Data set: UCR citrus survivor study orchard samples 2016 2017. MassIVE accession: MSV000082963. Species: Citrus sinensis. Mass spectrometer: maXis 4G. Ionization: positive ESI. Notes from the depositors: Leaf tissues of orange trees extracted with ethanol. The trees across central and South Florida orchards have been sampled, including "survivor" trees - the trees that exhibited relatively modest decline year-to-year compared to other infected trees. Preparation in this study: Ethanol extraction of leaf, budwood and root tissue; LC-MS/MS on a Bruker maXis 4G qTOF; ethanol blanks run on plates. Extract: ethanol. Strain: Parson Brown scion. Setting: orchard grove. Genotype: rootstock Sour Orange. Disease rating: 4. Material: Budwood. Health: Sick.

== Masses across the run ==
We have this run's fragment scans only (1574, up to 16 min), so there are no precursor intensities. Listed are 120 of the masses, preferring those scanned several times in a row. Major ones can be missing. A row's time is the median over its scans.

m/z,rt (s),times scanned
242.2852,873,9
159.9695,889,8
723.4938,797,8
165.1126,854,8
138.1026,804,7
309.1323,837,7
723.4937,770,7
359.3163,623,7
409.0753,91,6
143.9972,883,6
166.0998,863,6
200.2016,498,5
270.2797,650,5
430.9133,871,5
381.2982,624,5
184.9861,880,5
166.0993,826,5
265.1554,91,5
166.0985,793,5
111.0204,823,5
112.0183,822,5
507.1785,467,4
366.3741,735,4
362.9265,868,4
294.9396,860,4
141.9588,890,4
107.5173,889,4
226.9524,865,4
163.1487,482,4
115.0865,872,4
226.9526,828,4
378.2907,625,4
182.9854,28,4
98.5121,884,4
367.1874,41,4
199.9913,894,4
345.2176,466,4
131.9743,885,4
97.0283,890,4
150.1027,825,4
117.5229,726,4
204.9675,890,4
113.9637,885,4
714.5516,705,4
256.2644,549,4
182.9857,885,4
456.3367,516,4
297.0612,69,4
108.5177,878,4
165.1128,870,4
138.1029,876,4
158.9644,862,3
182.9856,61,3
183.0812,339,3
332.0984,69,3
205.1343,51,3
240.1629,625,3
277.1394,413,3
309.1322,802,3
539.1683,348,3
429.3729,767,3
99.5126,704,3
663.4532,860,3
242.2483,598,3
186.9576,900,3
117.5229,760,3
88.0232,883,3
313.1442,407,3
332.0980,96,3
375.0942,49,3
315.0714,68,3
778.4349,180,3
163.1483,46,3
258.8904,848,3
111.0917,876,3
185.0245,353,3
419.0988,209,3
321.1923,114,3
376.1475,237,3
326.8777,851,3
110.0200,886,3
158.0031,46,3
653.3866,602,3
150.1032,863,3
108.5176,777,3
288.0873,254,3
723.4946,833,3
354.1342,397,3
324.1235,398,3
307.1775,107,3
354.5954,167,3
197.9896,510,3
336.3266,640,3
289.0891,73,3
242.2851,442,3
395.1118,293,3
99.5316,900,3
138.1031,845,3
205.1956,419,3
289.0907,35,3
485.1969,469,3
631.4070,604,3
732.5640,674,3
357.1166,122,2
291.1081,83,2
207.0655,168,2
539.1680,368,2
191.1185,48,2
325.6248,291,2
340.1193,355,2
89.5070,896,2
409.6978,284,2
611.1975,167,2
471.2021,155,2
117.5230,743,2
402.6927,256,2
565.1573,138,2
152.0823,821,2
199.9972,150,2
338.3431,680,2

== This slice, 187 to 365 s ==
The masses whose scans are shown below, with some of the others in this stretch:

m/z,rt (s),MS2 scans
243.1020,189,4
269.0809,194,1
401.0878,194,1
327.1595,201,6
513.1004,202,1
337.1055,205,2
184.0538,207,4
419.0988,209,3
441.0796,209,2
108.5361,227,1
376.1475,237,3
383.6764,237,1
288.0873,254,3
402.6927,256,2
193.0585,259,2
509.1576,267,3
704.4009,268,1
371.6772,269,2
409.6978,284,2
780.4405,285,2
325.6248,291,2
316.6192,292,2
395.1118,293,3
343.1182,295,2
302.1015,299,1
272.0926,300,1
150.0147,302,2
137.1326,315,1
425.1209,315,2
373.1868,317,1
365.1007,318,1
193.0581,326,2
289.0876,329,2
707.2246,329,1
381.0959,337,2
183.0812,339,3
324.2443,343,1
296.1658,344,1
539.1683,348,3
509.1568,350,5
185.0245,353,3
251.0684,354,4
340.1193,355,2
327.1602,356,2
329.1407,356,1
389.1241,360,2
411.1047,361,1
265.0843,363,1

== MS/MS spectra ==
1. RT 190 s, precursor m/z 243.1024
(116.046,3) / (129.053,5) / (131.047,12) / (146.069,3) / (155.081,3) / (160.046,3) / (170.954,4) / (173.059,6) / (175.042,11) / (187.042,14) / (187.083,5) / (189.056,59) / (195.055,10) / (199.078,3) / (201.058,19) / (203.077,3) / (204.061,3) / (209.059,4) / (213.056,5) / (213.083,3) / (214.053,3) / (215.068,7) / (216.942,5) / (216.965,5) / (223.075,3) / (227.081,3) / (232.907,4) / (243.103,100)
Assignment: The ion is C15H15O3+.

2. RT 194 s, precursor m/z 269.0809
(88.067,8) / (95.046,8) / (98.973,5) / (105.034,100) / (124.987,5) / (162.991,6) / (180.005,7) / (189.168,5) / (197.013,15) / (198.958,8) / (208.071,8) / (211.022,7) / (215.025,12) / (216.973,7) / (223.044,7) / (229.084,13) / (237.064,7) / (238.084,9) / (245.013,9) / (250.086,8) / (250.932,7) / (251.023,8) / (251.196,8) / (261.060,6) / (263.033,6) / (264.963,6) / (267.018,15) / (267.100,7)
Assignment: Tentative composition C16H13O4+. Confidence 0.84.
Peak assignments: m/z 105.034 C7H5O+ loss of C9H8O3

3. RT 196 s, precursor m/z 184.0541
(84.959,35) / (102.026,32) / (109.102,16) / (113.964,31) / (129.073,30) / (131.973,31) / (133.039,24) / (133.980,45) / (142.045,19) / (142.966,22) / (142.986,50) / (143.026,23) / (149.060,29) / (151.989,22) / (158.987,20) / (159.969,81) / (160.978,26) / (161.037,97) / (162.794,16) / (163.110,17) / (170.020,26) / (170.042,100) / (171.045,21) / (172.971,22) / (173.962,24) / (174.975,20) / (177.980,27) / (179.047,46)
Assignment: No confident match or formula.

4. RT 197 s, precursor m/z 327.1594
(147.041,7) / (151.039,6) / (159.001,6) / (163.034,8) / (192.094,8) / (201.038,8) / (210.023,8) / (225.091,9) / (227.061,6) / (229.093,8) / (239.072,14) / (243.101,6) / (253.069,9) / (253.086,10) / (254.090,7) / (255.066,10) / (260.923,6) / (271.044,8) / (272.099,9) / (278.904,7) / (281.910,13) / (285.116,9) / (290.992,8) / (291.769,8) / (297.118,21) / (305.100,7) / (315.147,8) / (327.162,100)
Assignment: Tentative composition C20H23O4+.

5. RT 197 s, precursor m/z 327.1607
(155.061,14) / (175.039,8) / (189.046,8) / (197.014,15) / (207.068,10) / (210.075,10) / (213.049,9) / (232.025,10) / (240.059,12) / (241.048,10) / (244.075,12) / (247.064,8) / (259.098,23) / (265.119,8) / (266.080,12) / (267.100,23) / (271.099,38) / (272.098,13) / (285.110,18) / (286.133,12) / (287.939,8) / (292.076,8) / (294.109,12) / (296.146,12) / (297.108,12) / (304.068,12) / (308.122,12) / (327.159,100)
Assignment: The ion is C20H23O4+. A better scan would help confirm this.

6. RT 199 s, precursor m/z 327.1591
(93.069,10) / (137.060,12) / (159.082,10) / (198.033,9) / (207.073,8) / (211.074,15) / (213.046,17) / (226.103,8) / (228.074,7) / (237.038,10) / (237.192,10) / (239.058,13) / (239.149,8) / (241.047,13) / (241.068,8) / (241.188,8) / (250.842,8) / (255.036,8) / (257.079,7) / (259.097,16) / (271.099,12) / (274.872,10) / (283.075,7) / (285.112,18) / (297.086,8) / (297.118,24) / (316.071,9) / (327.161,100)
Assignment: Tentative composition C20H23O4+.

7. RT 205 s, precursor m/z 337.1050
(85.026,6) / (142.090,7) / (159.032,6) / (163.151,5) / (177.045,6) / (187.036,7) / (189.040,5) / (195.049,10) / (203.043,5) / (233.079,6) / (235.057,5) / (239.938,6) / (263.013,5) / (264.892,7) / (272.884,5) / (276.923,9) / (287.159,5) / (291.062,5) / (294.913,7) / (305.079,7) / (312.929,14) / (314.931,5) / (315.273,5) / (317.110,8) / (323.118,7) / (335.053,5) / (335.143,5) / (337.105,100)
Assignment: Tentative composition C20H17O5+. A better scan would help confirm this.

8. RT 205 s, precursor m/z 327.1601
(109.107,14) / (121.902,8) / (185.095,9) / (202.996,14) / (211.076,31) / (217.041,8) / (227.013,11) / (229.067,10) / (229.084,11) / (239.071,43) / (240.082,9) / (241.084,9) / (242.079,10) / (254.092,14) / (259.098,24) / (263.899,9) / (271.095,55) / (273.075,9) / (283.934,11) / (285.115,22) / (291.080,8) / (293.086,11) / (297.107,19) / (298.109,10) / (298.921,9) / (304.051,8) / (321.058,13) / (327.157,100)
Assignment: Tentative composition C20H23O4+.

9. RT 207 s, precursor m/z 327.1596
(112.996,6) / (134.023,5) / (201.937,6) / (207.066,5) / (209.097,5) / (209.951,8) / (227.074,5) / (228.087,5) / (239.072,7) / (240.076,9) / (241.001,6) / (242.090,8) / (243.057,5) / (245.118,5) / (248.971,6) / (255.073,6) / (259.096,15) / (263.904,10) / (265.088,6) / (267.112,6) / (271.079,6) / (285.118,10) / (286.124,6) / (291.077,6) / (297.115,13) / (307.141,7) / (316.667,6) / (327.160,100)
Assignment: Tentative composition C20H23O4+.

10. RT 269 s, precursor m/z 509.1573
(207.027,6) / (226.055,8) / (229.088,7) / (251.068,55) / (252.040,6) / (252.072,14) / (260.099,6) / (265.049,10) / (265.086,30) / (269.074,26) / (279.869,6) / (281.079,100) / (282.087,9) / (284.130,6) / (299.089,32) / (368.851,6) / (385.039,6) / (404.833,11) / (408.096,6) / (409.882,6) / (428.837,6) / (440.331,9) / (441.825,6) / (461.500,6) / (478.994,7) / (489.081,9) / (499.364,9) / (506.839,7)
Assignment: Tentative composition C26H30KO8+. This ion alone may not settle the call. Confidence 0.51.
Peak assignments: m/z 265.049 C16H9O4+; m/z 265.086 C17H13O3+; m/z 269.074 C18H14K+

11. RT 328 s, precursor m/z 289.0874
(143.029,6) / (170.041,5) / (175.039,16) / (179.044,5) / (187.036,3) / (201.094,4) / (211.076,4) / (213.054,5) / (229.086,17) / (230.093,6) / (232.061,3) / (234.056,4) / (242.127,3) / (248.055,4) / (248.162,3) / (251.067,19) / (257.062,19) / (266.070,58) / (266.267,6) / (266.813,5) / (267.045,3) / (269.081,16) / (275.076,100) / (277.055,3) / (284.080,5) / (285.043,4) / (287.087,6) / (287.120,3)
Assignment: Precursor loses HF to 269.081, CH4O to 257.062.

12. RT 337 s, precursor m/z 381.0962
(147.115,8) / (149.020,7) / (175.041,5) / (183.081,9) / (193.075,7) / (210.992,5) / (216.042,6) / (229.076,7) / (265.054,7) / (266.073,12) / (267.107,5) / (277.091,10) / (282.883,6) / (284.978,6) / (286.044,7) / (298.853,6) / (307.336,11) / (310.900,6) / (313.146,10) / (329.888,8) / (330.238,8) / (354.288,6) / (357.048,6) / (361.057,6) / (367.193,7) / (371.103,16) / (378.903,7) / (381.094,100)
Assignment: Tentative composition C19H18NaO7+. A better scan would help confirm this.

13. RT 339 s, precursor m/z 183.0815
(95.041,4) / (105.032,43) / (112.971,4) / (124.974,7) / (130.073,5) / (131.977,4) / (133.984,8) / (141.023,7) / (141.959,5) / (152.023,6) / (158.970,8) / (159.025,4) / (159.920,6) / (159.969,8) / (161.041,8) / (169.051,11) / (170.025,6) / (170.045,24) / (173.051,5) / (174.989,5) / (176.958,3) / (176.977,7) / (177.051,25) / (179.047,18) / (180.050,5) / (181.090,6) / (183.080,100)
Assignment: The ion is C13H11O+. A better scan would help confirm this.

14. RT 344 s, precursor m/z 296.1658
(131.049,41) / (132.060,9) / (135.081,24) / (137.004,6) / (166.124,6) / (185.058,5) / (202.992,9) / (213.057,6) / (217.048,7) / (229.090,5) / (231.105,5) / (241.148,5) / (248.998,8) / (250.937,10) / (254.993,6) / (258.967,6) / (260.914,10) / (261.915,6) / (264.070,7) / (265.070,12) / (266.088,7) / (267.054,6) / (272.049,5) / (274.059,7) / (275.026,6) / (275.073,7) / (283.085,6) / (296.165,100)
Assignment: Tentative composition C19H22NO2+.

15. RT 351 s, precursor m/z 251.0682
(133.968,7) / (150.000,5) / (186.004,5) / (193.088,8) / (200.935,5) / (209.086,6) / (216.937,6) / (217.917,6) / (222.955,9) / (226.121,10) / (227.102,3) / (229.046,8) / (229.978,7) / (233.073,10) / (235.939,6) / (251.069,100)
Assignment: The ion is C14H12NaO3+. This ion alone may not settle the call.

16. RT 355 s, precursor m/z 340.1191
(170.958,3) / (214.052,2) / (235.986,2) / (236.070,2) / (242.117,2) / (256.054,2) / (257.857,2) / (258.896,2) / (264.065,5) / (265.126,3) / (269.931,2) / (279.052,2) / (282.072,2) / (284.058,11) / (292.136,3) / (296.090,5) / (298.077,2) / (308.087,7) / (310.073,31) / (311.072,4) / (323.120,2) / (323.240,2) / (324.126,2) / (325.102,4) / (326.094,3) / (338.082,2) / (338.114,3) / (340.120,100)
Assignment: C19H18NO5+; most likely C19H17NO5 as [M+H]+. No structure assigned. A better scan would help confirm this. Confidence 0.73.
Peak assignments: m/z 236.070 C15H10NO2+ loss of C4H8O3; m/z 242.117 C15H16NO2+ loss of C4H2O3; m/z 264.065 C16H10NO3+ loss of C3H8O2; m/z 296.090 C17H14NO4+ loss of C2H4O; m/z 310.073 C17H12NO5+ loss of C2H6; m/z 340.120 C19H18NO5+ (precursor)

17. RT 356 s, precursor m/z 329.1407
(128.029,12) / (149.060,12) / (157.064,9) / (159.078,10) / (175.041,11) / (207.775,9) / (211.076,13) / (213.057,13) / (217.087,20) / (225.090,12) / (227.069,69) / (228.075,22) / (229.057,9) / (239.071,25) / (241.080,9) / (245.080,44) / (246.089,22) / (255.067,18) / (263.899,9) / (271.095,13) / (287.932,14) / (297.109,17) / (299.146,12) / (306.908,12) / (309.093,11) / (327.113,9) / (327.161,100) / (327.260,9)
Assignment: C19H21O5+; most likely C19H20O5 as [M+H]+. No structure assigned. A better scan would help confirm this. Confidence 0.77.
Peak assignments: m/z 149.060 C9H9O2+ loss of C10H12O3; m/z 157.064 C11H9O+ loss of C8H12O4; m/z 211.076 C14H11O2+ loss of C5H10O3; m/z 217.087 C13H13O3+ loss of C6H8O2; m/z 225.090 C15H13O2+ loss of C4H8O3; m/z 227.069 C14H11O3+ loss of C5H10O2; m/z 239.071 C15H11O3+ loss of C4H10O2; m/z 245.080 C14H13O4+ loss of C5H8O; m/z 271.095 C16H15O4+ loss of C3H6O; m/z 297.109 C18H17O4+ loss of CH4O

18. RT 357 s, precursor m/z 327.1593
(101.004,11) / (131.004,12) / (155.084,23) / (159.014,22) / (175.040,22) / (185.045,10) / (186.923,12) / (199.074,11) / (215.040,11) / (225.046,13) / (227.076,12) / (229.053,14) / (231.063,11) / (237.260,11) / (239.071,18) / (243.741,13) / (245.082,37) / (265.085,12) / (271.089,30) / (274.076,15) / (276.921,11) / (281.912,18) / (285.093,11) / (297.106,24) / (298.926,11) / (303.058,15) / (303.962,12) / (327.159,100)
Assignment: Tentative composition C20H23O4+. Much of the strong signal is not assigned to this ion.

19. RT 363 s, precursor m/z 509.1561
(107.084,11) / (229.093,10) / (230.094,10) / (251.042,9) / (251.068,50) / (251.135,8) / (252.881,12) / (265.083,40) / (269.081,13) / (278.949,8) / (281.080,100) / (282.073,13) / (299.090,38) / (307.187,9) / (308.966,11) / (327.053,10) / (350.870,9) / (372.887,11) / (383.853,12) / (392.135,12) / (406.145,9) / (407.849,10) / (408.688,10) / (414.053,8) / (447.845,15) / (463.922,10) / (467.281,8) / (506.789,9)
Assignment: C29H26NaO7+; most likely C29H26O7 as [M+Na]+. No structure assigned. A better scan would help confirm this. Confidence 0.86.
Peak assignments: m/z 269.081 C16H13O4+

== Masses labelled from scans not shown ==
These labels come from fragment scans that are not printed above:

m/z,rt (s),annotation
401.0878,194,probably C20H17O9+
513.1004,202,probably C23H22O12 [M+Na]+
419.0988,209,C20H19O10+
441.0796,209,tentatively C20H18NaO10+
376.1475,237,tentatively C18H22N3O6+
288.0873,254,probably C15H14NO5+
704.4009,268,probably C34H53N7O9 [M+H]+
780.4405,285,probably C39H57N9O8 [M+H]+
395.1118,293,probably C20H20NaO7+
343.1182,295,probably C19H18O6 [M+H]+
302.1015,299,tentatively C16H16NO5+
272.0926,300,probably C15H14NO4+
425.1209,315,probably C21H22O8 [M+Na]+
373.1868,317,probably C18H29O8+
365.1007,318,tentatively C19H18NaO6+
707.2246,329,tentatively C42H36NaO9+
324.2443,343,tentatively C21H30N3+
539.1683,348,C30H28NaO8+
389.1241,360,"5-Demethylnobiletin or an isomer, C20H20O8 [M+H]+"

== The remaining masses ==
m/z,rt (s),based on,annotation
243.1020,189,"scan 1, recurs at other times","probably C15H15O3+ (perhaps background, or a peak's tail)"
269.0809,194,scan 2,tentatively C16H13O4+
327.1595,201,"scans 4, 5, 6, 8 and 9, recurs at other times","tentatively C20H23O4+ (perhaps background, or a peak's tail)"
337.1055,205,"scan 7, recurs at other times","tentatively C20H17O5+ (perhaps background, or a peak's tail)"
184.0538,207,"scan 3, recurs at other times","not assigned (perhaps background, or a peak's tail)"
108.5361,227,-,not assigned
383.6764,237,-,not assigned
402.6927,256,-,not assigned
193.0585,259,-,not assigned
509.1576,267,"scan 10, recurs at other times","tentatively C26H30KO8+ (perhaps background, or a peak's tail)"
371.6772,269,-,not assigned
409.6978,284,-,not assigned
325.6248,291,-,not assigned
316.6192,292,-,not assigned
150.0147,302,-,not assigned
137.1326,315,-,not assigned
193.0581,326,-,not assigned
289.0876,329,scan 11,not assigned
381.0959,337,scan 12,tentatively C19H18NaO7+
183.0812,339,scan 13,probably C13H11O+
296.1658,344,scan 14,tentatively C19H22NO2+
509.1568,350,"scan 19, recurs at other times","probably C29H26O7 [M+Na]+ (perhaps background, or a peak's tail)"
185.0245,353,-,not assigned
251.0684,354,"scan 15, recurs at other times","probably C14H12NaO3+ (perhaps background, or a peak's tail)"
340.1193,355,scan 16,probably C19H17NO5 [M+H]+
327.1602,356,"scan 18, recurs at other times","tentatively C20H23O4+ (the spectrum may be mixed) (perhaps background, or a peak's tail)"
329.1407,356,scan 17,probably C19H20O5 [M+H]+
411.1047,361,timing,probably [M+Na]+ of the molecule that gives 389.1241 (5-Demethylnobiletin or an isomer)
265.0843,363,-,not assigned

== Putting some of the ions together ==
- At 360 s, 2 masses probably come from one molecule, 5-Demethylnobiletin or an isomer (C20H20O8): 389.1241 [M+H]+ and 411.1047 [M+Na]+.